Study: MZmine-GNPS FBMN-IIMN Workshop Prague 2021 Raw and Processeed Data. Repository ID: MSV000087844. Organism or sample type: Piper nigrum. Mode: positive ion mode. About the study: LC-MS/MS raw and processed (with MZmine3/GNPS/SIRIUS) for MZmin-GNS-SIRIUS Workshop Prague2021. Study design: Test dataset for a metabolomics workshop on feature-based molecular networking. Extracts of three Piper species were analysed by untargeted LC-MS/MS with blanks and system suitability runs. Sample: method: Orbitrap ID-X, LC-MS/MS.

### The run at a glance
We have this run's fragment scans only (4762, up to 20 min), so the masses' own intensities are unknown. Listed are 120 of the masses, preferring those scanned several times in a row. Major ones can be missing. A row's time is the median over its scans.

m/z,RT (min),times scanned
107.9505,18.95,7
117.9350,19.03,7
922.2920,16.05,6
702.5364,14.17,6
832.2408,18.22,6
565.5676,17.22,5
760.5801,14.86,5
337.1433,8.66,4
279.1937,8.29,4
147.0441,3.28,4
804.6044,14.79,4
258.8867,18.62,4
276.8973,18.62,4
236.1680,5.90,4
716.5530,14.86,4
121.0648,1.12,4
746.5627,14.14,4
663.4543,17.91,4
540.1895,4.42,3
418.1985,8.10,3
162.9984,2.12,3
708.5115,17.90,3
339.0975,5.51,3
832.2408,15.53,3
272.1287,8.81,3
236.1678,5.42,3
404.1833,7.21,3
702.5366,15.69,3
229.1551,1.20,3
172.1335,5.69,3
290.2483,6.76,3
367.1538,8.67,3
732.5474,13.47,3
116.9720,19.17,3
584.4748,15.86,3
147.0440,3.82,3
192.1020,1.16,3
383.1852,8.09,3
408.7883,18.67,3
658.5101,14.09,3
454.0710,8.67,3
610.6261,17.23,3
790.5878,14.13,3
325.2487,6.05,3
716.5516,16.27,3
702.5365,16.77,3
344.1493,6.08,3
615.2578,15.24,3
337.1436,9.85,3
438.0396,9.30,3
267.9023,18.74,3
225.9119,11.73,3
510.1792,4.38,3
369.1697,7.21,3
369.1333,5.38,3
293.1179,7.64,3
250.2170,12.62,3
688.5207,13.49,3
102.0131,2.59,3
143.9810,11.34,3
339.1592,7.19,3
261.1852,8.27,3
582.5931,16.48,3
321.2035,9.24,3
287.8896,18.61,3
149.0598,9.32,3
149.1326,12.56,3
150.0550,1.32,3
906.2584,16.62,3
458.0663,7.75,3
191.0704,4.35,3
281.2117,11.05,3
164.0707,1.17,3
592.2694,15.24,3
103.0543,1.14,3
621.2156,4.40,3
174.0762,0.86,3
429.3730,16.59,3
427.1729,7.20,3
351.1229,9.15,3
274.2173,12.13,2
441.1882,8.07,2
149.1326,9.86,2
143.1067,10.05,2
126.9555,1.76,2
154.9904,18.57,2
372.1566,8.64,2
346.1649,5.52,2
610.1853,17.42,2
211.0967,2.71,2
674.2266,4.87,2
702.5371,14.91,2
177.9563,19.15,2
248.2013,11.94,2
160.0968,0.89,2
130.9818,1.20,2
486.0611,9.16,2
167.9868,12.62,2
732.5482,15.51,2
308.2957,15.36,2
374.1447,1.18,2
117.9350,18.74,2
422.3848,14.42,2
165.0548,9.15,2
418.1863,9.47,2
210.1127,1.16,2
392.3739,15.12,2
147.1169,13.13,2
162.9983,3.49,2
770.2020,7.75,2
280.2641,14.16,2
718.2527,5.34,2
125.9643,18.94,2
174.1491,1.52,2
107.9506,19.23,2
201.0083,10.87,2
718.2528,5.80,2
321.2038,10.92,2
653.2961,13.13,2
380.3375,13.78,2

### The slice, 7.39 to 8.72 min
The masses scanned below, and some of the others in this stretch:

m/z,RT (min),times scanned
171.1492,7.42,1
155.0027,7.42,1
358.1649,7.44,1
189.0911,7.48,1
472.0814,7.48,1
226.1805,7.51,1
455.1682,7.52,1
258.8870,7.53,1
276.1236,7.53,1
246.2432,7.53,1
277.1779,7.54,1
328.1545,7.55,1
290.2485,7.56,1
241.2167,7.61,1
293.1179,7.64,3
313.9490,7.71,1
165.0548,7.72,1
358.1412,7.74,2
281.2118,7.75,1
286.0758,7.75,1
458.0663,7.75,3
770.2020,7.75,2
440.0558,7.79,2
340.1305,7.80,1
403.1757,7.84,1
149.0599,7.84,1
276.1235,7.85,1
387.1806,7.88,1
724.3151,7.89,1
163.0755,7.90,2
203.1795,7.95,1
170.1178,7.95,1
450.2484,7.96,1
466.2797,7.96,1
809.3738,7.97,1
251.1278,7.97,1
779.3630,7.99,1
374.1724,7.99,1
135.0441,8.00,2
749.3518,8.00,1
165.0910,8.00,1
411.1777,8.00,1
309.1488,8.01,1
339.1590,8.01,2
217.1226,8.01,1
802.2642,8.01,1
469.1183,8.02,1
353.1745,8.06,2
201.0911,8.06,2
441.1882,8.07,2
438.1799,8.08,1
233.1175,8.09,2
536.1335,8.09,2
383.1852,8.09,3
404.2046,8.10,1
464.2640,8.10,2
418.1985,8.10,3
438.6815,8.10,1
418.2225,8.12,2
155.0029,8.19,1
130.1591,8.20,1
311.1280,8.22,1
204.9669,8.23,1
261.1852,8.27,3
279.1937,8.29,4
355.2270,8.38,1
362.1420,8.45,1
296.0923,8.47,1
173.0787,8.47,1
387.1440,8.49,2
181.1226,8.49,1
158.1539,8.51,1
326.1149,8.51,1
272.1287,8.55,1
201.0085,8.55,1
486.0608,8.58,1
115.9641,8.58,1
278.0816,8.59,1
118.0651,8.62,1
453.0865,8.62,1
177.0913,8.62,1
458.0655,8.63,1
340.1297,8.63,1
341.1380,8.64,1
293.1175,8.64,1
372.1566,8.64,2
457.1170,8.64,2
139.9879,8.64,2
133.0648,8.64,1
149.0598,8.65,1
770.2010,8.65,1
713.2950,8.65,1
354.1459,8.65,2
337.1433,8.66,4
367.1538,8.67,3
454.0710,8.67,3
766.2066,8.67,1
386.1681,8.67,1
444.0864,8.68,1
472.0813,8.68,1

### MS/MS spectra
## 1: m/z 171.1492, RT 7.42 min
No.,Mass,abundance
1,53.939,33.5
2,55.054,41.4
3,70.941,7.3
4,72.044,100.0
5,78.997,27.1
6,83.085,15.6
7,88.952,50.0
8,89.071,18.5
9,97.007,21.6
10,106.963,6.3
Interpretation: Ion C9H19N2O+, likely [M+H]+ of C9H18N2O; structure open.
Possible structures for C9H18N2O [M+H]+ (probability):
44% 3-Cyclohexyl-1,1-dimethylurea, CN(C)C(=O)NC1CCCCC1
56% none of these
Fragment ions:
89.071 C3H9N2O+ (loss of C6H10)
83.085 C6H11+ (loss of C3H8N2O)
72.044 C3H6NO+ (loss of C6H13N)
55.054 C4H7+ (loss of C5H12N2O)

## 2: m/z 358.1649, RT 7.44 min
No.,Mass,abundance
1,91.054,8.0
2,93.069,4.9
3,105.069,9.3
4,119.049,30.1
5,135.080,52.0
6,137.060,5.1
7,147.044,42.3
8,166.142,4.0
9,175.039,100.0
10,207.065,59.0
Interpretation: The ion is C20H24NO5+.
Fragment ions:
207.065 C11H11O4+ (loss of C9H13NO)
175.039 C10H7O3+ (loss of C10H17NO2)
147.044 C9H7O2+
137.060 C8H9O2+
135.080 C9H11O+
119.049 C8H7O+
105.069 C8H9+
93.069 C7H9+
91.054 C7H7+

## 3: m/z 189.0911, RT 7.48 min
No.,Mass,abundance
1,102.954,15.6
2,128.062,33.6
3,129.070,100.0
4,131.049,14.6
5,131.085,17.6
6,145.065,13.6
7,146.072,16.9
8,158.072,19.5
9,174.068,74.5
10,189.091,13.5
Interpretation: The ion is C12H13O2+.
Fragment ions:
189.091 precursor
174.068 C11H10O2+•
158.072 C11H10O+•
146.072 C10H10O+•
145.065 C10H9O+ (loss of C2H4O)
131.085 C10H11+ (loss of C2H2O2)
131.049 C9H7O+ (loss of C3H6O)
129.070 C10H9+ (loss of C2H4O2)
128.062 C10H8+•

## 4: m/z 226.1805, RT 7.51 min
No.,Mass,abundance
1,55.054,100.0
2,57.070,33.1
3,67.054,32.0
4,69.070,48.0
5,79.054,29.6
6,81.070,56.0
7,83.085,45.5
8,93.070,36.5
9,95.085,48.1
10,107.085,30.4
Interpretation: The ion is C13H24NO2+.
Fragment ions:
107.085 C8H11+ (loss of C5H13NO2)
95.085 C7H11+ (loss of C6H13NO2)
93.070 C7H9+ (loss of C6H15NO2)
83.085 C6H11+ (loss of C7H13NO2)
81.070 C6H9+ (loss of C7H15NO2)
79.054 C6H7+ (loss of C7H17NO2)
69.070 C5H9+ (loss of C8H15NO2)
67.054 C5H7+ (loss of C8H17NO2)
57.070 C4H9+ (loss of C9H15NO2)
55.054 C4H7+ (loss of C9H17NO2)

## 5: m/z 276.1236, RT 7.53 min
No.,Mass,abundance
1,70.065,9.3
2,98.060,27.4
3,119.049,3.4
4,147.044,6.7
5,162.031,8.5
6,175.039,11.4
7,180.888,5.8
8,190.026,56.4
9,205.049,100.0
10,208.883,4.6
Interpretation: Ion C15H18NO4+, likely [M+H]+ of C15H17NO4; structure open.
Possible structures for C15H17NO4 [M+H]+ (probability):
49% COc1cc2c(cc1C=CC(=O)N1CCCC1)OCO2
5% COc1cc(C=CC(=O)N2CCCC2)cc2c1OCO2
46% none of these
Fragment ions:
205.049 C11H9O4+ (loss of C4H9N)
190.026 C10H6O4+•
175.039 C10H7O3+ (loss of C5H11NO)
147.044 C9H7O2+ (loss of C6H11NO2)
98.060 C5H8NO+ (loss of C10H10O3)
70.065 C4H8N+

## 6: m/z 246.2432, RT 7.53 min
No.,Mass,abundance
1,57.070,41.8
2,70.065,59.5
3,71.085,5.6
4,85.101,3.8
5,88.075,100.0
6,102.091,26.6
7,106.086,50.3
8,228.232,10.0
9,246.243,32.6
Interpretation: The ion is C14H32NO2+.
Fragment ions:
246.243 precursor
228.232 C14H30NO+ (loss of H2O)
71.085 C5H11+ (loss of C9H21NO2)
57.070 C4H9+ (loss of C10H23NO2)

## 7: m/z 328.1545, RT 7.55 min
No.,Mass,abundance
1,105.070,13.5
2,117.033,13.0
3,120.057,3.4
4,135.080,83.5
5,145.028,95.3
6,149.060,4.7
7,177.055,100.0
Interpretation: The ion is C19H22NO4+. Likely class: Phenols.
Fragment ions:
177.055 C10H9O3+ (loss of C9H13NO)
149.060 C9H9O2+ (loss of C10H13NO2)
145.028 C9H5O2+ (loss of C10H17NO2)
135.080 C9H11O+ (loss of C10H11NO3)
117.033 C8H5O+
105.070 C8H9+

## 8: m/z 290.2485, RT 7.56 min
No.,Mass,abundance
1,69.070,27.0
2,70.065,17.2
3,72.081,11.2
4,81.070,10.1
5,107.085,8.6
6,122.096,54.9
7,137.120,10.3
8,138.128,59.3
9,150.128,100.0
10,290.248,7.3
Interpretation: Tentative composition C19H32NO+.
Fragment ions:
290.248 precursor
150.128 C10H16N+ (loss of C9H16O)
138.128 C9H16N+ (loss of C10H16O)
122.096 C8H12N+ (loss of C11H20O)
107.085 C8H11+ (loss of C11H21NO)
81.070 C6H9+
72.081 C4H10N+
70.065 C4H8N+
69.070 C5H9+

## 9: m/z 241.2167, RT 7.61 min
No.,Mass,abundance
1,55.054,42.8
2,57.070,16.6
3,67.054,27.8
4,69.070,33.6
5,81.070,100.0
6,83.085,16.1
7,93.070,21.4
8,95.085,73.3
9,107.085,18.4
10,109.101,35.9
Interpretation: Ion C15H29O2+, likely [M+H]+ of C15H28O2; structure open.
Fragment ions:
109.101 C8H13+ (loss of C7H16O2)
107.085 C8H11+
95.085 C7H11+ (loss of C8H18O2)
93.070 C7H9+
83.085 C6H11+ (loss of C9H18O2)
81.070 C6H9+ (loss of C9H20O2)
69.070 C5H9+ (loss of C10H20O2)
67.054 C5H7+ (loss of C10H22O2)
57.070 C4H9+ (loss of C11H20O2)
55.054 C4H7+ (loss of C11H22O2)

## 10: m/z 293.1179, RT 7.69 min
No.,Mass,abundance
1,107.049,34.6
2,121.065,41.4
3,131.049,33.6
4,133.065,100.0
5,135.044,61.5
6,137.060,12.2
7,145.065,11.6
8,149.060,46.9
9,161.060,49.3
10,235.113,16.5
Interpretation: The ion is C19H17O3+.
Fragment ions:
161.060 C10H9O2+ (loss of C9H8O)
149.060 C9H9O2+ (loss of C10H8O)
145.065 C10H9O+ (loss of C9H8O2)
137.060 C8H9O2+ (loss of C11H8O)
135.044 C8H7O2+ (loss of C11H10O)
133.065 C9H9O+ (loss of C10H8O2)
131.049 C9H7O+ (loss of C10H10O2)
121.065 C8H9O+ (loss of C11H8O2)
107.049 C7H7O+ (loss of C12H10O2)

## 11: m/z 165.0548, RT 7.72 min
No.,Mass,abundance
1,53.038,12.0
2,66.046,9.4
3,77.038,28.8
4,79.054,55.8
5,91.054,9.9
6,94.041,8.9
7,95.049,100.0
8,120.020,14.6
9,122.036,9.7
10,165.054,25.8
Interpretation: The ion is C9H9O3+.
Fragment ions:
165.054 precursor
120.020 C7H4O2+•
95.049 C6H7O+ (loss of C3H2O2)
91.054 C7H7+ (loss of C2H2O3)
79.054 C6H7+ (loss of C3H2O3)
77.038 C6H5+ (loss of C3H4O3)
53.038 C4H5+ (loss of C5H4O3)

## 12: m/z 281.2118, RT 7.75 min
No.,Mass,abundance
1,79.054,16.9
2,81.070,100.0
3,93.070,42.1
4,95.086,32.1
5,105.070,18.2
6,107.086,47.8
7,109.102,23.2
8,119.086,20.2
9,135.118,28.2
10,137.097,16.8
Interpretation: The ion is C17H29O3+.
Fragment ions:
119.086 C9H11+ (loss of C8H18O3)
109.102 C8H13+ (loss of C9H16O3)
107.086 C8H11+ (loss of C9H18O3)
105.070 C8H9+ (loss of C9H20O3)
95.086 C7H11+ (loss of C10H18O3)
93.070 C7H9+ (loss of C10H20O3)
81.070 C6H9+
79.054 C6H7+

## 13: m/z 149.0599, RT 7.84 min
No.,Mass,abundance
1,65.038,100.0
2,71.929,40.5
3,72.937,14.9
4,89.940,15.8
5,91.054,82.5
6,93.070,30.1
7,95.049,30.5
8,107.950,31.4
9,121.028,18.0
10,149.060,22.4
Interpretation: The ion is C9H9O2+.
Fragment ions:
149.060 precursor
121.028 C7H5O2+ (loss of C2H4)
95.049 C6H7O+ (loss of C3H2O)
93.070 C7H9+ (loss of C2O2)
91.054 C7H7+ (loss of C2H2O2)
65.038 C5H5+ (loss of C4H4O2)

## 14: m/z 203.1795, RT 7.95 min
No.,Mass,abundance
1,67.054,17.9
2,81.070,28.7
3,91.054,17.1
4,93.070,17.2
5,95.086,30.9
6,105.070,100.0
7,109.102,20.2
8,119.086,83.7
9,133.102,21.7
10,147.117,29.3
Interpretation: The ion is C15H23+.
Fragment ions:
133.102 C10H13+ (loss of C5H10)
119.086 C9H11+ (loss of C6H12)
109.102 C8H13+ (loss of C7H10)
105.070 C8H9+ (loss of C7H14)
95.086 C7H11+ (loss of C8H12)
93.070 C7H9+ (loss of C8H14)
91.054 C7H7+ (loss of C8H16)
81.070 C6H9+ (loss of C9H14)
67.054 C5H7+ (loss of C10H16)

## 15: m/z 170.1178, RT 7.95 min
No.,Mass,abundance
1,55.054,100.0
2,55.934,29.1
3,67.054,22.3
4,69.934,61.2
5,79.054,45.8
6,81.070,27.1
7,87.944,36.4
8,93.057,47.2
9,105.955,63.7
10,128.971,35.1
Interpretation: Ion C9H16NO2+, likely [M+H]+ of C9H15NO2; structure open.
Fragment ions:
93.057 C6H7N+•
81.070 C6H9+ (loss of C3H7NO2)
79.054 C6H7+ (loss of C3H9NO2)
67.054 C5H7+ (loss of C4H9NO2)
55.054 C4H7+ (loss of C5H9NO2)

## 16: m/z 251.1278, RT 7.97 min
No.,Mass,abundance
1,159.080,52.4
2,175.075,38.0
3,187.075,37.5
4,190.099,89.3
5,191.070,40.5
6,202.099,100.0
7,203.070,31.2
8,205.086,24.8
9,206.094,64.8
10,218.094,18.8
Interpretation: Ion C14H19O4+, likely [M+H]+ of C14H18O4; structure open.
Possible structures (probability):
26% 2,3,4-trimethoxy-5,7,8,9-tetrahydrobenzo[7]annulen-6-one, COc1cc2c(c(OC)c1OC)CC(=O)CCC2 as [M+H]+
13% [2-(3,4,5-trimethoxyphenyl)oxolan-3-yl]methanol, COc1cc(C2OCCC2CO)cc(OC)c1OC as [M+H-H2O]+
4% COc1cc(C=C2CC2CO)cc(OC)c1OC as [M+H]+
57% none of these
Fragment ions:
218.094 C13H14O3+•
206.094 C12H14O3+•
205.086 C12H13O3+ (loss of C2H6O)
203.070 C12H11O3+
202.099 C13H14O2+•
191.070 C11H11O3+ (loss of C3H8O)
190.099 C12H14O2+•
187.075 C12H11O2+
175.075 C11H11O2+ (loss of C3H8O2)
159.080 C11H11O+ (loss of C3H8O3)

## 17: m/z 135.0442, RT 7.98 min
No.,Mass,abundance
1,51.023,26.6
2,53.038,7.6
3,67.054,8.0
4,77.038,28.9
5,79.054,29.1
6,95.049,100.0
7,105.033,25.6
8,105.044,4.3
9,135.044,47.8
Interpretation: The ion is C8H7O2+.
Fragment ions:
135.044 precursor
105.033 C7H5O+ (loss of CH2O)
79.054 C6H7+ (loss of C2O2)
77.038 C6H5+ (loss of C2H2O2)
53.038 C4H5+ (loss of C4H2O2)
51.023 C4H3+ (loss of C4H4O2)

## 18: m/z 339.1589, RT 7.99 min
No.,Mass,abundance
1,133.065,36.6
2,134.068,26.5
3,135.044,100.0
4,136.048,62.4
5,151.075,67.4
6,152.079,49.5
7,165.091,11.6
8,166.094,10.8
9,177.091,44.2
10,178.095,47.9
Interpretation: Tentative composition C21H23O4+. Another ion of the same compound would help confirm this.
Fragment ions:
177.091 C11H13O2+ (loss of C10H10O2)
165.091 C10H13O2+ (loss of C11H10O2)
151.075 C9H11O2+ (loss of C12H12O2)
135.044 C8H7O2+
133.065 C9H9O+

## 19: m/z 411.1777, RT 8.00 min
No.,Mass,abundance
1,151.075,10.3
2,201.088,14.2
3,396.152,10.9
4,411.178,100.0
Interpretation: Tentative composition C22H28NaO6+.
Possible structures for C22H28O6 [M+Na]+ (probability):
35% COc1ccc(C2c3cc(OC)c(OC)cc3CC(CO)C2CO)cc1OC
65% none of these
Fragment ions:
411.178 precursor
396.152 C21H25NaO6+•
201.088 C11H14NaO2+
151.075 C9H11O2+

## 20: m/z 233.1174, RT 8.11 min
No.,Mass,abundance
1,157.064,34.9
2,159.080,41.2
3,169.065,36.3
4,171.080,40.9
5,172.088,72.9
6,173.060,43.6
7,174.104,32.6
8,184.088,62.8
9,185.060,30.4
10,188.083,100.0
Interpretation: The ion is C14H17O3+.
Fragment ions:
188.083 C12H12O2+•
185.060 C12H9O2+
184.088 C13H12O+•
174.104 C12H14O+•
173.060 C11H9O2+ (loss of C3H8O)
172.088 C12H12O+•
171.080 C12H11O+ (loss of C2H6O2)
169.065 C12H9O+
159.080 C11H11O+ (loss of C3H6O2)
157.064 C11H9O+ (loss of C3H8O2)

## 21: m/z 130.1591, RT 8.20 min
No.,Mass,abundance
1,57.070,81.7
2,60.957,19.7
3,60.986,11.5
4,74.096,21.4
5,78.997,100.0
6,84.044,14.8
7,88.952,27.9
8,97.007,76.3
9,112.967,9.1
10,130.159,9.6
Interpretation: Tentative composition C8H20N+. Some main peaks are unassigned, so the spectrum may be mixed.

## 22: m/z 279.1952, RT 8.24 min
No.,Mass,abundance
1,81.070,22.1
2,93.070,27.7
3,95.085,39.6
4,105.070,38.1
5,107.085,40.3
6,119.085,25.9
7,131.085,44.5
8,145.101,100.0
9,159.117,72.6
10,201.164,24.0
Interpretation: Tentative composition C17H27O3+.
Fragment ions:
201.164 C15H21+ (loss of C2H6O3)
159.117 C12H15+ (loss of C5H12O3)
145.101 C11H13+ (loss of C6H14O3)
131.085 C10H11+ (loss of C7H16O3)
119.085 C9H11+ (loss of C8H16O3)
107.085 C8H11+ (loss of C9H16O3)
105.070 C8H9+ (loss of C9H18O3)
95.085 C7H11+ (loss of C10H16O3)
93.070 C7H9+ (loss of C10H18O3)
81.070 C6H9+ (loss of C11H18O3)

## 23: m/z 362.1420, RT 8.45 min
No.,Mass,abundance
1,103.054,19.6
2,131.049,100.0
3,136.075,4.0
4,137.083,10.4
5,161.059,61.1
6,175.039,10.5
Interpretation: Ranked ion formulas (unconfirmed): C19H24NO4S+ 0.58; C13H25NNaO9+ 0.42. Top candidate: [M+H]+ of C19H23NO4S. Under C19H24NO4S+: fragments: 175.039 C10H7O3+, 161.059 C10H9O2+, 136.075 C8H10NO+, 131.049 C9H7O+, 103.054 C8H7+. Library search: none.

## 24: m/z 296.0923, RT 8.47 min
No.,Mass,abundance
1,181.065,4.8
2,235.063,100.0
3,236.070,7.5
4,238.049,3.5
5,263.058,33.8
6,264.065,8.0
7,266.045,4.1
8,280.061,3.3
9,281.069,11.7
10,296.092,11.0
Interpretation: [M+H]+ of C17H13NO4; a weak lead is Piperolactam D, COc1c(OC)c(O)c2c3c(cc4ccccc42)NC(=O)c13 or something close to it.
Fragment ions:
296.092 precursor
281.069 C16H11NO4+•
266.045 C15H8NO4+ (loss of C2H6)
264.065 C16H10NO3+ (loss of CH4O)
263.058 C16H9NO3+•
236.070 C15H10NO2+ (loss of C2H4O2)
235.063 C15H9NO2+•
181.065 C13H9O+ (loss of C4H5NO3)

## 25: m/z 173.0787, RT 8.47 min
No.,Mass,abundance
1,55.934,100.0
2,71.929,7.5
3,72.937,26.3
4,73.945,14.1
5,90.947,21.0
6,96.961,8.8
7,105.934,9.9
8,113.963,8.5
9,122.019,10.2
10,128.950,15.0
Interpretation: Likely inorganic or metal-containing ion.

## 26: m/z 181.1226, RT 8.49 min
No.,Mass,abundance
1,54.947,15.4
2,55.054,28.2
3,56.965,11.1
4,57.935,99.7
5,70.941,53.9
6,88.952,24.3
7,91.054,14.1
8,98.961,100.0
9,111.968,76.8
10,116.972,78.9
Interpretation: Tentative composition C11H17O2+. Another ion of the same compound would help confirm this. Some main peaks are unassigned, so the spectrum may be mixed.

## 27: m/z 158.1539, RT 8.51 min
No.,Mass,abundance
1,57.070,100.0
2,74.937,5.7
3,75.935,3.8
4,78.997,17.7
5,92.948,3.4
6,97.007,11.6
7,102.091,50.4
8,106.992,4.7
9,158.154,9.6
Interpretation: Ion C9H20NO+, likely [M+H]+ of C9H19NO; structure open. This scan alone may not settle the call.
Possible structures for C9H19NO [M+H]+ (probability):
34% N,N-dibutylformamide, CCCCN(C=O)CCCC
66% none of these
Fragment ions:
158.154 precursor
102.091 C5H12NO+ (loss of C4H8)
57.070 C4H9+ (loss of C5H11NO)

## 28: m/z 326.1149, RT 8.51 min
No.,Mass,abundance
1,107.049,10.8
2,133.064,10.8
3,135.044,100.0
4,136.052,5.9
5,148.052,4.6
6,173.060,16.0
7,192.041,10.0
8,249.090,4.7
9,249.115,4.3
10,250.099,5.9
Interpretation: Probably not a sample metabolite as such: calcium adduct ion, CaC13H22N2O5+.

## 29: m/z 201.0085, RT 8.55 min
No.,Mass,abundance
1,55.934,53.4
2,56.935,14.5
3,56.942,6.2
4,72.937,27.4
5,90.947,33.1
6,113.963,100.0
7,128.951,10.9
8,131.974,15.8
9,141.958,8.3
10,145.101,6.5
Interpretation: Probably not a sample metabolite as such: iron adduct ion, FeC6H11NO3+.

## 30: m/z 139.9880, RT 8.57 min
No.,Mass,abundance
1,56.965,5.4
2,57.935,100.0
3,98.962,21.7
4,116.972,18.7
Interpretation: Likely inorganic or metal-containing ion.

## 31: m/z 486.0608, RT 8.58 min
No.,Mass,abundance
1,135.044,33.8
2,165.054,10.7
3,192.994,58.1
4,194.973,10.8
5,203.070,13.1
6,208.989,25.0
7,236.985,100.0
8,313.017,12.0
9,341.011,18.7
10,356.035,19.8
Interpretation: Ranked ion formulas (unconfirmed): C21H16N3O9S+ 0.35. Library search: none.

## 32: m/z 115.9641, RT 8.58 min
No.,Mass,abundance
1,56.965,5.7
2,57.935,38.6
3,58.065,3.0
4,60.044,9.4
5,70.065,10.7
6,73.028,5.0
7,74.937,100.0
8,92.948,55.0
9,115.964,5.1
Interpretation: Probably not a sample metabolite as such: nickel adduct ion, NiC2H4NO+.

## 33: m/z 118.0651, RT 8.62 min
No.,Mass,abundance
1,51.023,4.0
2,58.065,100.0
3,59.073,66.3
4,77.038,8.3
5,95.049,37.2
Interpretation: The ion is C8H8N+.

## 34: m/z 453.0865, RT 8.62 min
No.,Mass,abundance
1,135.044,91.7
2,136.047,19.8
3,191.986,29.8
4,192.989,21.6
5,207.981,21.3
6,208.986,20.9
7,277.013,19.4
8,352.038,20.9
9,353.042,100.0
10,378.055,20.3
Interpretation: Likely metal adduct ion.

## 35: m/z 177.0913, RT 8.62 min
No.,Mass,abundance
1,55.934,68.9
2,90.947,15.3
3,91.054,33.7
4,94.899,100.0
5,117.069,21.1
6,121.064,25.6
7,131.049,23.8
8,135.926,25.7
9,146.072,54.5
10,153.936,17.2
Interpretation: Tentative composition C11H13O2+. Another ion of the same compound would help confirm this. Some main peaks are unassigned, so the spectrum may be mixed.

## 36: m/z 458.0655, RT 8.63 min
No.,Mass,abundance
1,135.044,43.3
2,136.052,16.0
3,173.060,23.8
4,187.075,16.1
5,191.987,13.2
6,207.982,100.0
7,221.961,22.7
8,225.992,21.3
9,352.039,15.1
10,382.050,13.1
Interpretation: Ranked ion formulas (unconfirmed): C20H16N3O8S+ 0.57. Top candidate: [M+H]+ of C20H15N3O8S. Under C20H16N3O8S+: peaks explained: 352.039 C17H10N3O4S+, 187.075 C12H11O2+, 173.060 C11H9O2+, 135.044 C8H7O2+. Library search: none.

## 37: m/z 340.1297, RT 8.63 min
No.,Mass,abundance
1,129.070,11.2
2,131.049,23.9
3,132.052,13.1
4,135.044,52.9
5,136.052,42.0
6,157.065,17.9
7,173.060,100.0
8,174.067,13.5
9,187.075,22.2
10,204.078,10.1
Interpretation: Ranked ion formulas (unconfirmed): C18H18N3O4+ 0.80. Top candidate: [M+H]+ of C18H17N3O4. Under C18H18N3O4+: assigned ions: 187.075 C12H11O2+, 173.060 C11H9O2+, 157.065 C11H9O+, 135.044 C8H7O2+, 131.049 C9H7O+, 129.070 C10H9+. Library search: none.

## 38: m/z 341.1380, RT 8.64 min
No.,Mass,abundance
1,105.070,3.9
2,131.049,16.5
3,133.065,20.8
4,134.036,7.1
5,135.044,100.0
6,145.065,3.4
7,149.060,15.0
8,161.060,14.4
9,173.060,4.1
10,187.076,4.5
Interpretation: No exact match. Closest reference: Knemolic acid B, O=C(O)c1c(O)cccc1CCCCCCc1ccc2c(c1)OCO2 ([M+H-H2O]+ 325.1434), shifted by +15.9949 (+O). Ion formula C20H21O5+. Probably an extra oxygen (hydroxylated or oxidized form); the site is not known. The link is tentative.
Fragment ions:
187.076 C12H11O2+ (loss of C8H10O3)
173.060 C11H9O2+ (loss of C9H12O3)
161.060 C10H9O2+ (loss of C10H12O3)
149.060 C9H9O2+ (loss of C11H12O3)
145.065 C10H9O+ (loss of C10H12O4)
135.044 C8H7O2+
133.065 C9H9O+
131.049 C9H7O+
105.070 C8H9+

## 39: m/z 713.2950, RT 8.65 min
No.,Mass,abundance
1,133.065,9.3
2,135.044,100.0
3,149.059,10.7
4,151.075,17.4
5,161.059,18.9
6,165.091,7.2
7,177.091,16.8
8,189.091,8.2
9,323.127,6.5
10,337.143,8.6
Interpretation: Ranked ion formulas (unconfirmed): C41H45O11+ 0.50. Top candidate: [M+H]+ of C41H44O11. Under C41H45O11+: peaks explained: 337.143 C21H21O4+, 323.127 C20H19O4+, 189.091 C12H13O2+, 177.091 C11H13O2+, 165.091 C10H13O2+, 161.059 C10H9O2+, 151.075 C9H11O2+, 149.059 C9H9O2+, 135.044 C8H7O2+, 133.065 C9H9O+. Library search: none.

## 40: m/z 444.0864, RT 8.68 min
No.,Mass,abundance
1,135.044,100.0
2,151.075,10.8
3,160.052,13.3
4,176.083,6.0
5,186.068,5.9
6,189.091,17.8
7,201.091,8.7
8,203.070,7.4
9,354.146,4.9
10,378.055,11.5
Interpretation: Ranked ion formulas (unconfirmed): C20H18N3O7S+ 0.48. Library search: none.

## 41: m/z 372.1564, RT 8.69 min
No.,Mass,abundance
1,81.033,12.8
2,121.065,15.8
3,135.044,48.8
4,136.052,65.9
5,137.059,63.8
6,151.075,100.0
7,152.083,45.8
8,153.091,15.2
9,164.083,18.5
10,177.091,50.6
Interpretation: By mass alone: 151.075 C9H11O2+, 121.065 C8H9O+, 81.033 C5H5O+. Ranked ion formulas (unconfirmed): C17H27NO6P+ 0.24; C19H22N3O5+ 0.23. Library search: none.

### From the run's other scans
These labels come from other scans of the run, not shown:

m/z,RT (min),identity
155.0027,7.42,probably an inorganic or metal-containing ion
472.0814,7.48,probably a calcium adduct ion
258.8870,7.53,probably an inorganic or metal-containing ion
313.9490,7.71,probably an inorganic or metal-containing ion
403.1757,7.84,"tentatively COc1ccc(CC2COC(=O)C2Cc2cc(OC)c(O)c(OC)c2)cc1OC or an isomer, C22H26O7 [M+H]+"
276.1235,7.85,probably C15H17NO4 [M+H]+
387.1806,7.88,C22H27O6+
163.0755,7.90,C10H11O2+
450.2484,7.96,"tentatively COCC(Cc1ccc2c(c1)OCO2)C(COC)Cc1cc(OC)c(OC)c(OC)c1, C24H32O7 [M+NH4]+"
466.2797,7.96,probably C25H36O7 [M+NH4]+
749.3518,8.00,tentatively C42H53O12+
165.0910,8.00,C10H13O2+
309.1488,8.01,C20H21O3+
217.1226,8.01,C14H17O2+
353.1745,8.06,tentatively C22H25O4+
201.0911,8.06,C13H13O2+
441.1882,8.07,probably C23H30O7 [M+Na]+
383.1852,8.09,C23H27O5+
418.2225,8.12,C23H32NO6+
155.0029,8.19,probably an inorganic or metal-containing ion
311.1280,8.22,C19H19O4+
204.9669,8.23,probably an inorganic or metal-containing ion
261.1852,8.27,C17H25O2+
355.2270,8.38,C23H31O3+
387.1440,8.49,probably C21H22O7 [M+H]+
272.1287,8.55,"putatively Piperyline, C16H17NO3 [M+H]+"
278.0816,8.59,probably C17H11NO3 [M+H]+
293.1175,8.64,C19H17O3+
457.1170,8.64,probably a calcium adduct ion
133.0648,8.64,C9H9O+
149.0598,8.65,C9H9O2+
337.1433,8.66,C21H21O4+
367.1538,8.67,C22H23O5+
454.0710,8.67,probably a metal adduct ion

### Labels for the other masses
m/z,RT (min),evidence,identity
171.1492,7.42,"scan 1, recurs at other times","probably C9H18N2O [M+H]+ (perhaps background, or a peak's tail)"
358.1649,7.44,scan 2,C20H24NO5+
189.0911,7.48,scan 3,C12H13O2+
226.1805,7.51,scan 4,C13H24NO2+
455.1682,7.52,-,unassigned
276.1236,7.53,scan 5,probably C15H17NO4 [M+H]+
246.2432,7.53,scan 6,C14H32NO2+
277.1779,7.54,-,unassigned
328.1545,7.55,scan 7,C19H22NO4+
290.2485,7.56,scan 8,tentatively C19H32NO+
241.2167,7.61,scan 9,probably C15H28O2 [M+H]+
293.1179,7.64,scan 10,C19H17O3+
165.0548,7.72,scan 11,C9H9O3+
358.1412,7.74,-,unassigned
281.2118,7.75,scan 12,C17H29O3+
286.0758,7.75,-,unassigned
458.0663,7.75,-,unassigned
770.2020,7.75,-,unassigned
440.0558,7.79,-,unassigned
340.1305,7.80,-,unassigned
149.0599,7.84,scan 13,C9H9O2+
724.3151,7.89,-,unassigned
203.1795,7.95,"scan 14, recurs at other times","C15H23+ (perhaps background, or a peak's tail)"
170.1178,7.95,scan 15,probably C9H15NO2 [M+H]+
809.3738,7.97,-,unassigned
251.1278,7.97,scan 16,probably C14H18O4 [M+H]+
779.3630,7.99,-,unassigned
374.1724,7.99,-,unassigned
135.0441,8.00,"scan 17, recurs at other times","C8H7O2+ (perhaps background, or a peak's tail)"
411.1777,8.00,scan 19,tentatively C22H28NaO6+
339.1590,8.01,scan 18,tentatively C21H23O4+
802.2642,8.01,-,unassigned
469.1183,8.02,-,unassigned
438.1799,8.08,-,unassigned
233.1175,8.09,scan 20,C14H17O3+
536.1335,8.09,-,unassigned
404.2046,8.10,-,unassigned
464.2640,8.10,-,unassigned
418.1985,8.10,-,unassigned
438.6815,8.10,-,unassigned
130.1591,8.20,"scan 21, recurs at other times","tentatively C8H20N+ (the spectrum may be mixed) (perhaps background, or a peak's tail)"
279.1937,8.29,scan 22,tentatively C17H27O3+
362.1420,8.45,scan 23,unassigned
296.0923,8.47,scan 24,"tentatively Piperolactam D or an isomer, C17H13NO4 [M+H]+"
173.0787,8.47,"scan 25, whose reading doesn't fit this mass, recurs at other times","unassigned (perhaps background, or a peak's tail)"
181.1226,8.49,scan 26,tentatively C11H17O2+ (the spectrum may be mixed)
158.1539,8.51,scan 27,probably C9H19NO [M+H]+
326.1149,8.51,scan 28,probably a calcium adduct ion
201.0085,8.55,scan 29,probably an iron adduct ion
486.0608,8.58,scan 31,unassigned
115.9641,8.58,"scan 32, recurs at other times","probably a nickel adduct ion (perhaps background, or a peak's tail)"
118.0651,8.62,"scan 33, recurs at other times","probably C8H8N+ (perhaps background, or a peak's tail)"
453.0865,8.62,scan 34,probably a metal adduct ion
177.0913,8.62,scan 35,tentatively C11H13O2+ (the spectrum may be mixed)
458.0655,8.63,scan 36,unassigned
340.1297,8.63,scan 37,unassigned
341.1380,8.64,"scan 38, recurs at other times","C20H21O5+ (perhaps background, or a peak's tail)"
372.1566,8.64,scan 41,unassigned
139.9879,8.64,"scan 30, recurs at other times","probably an inorganic or metal-containing ion (perhaps background, or a peak's tail)"
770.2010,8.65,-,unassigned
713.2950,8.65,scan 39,unassigned
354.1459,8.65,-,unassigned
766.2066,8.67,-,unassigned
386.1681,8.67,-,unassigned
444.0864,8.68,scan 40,unassigned
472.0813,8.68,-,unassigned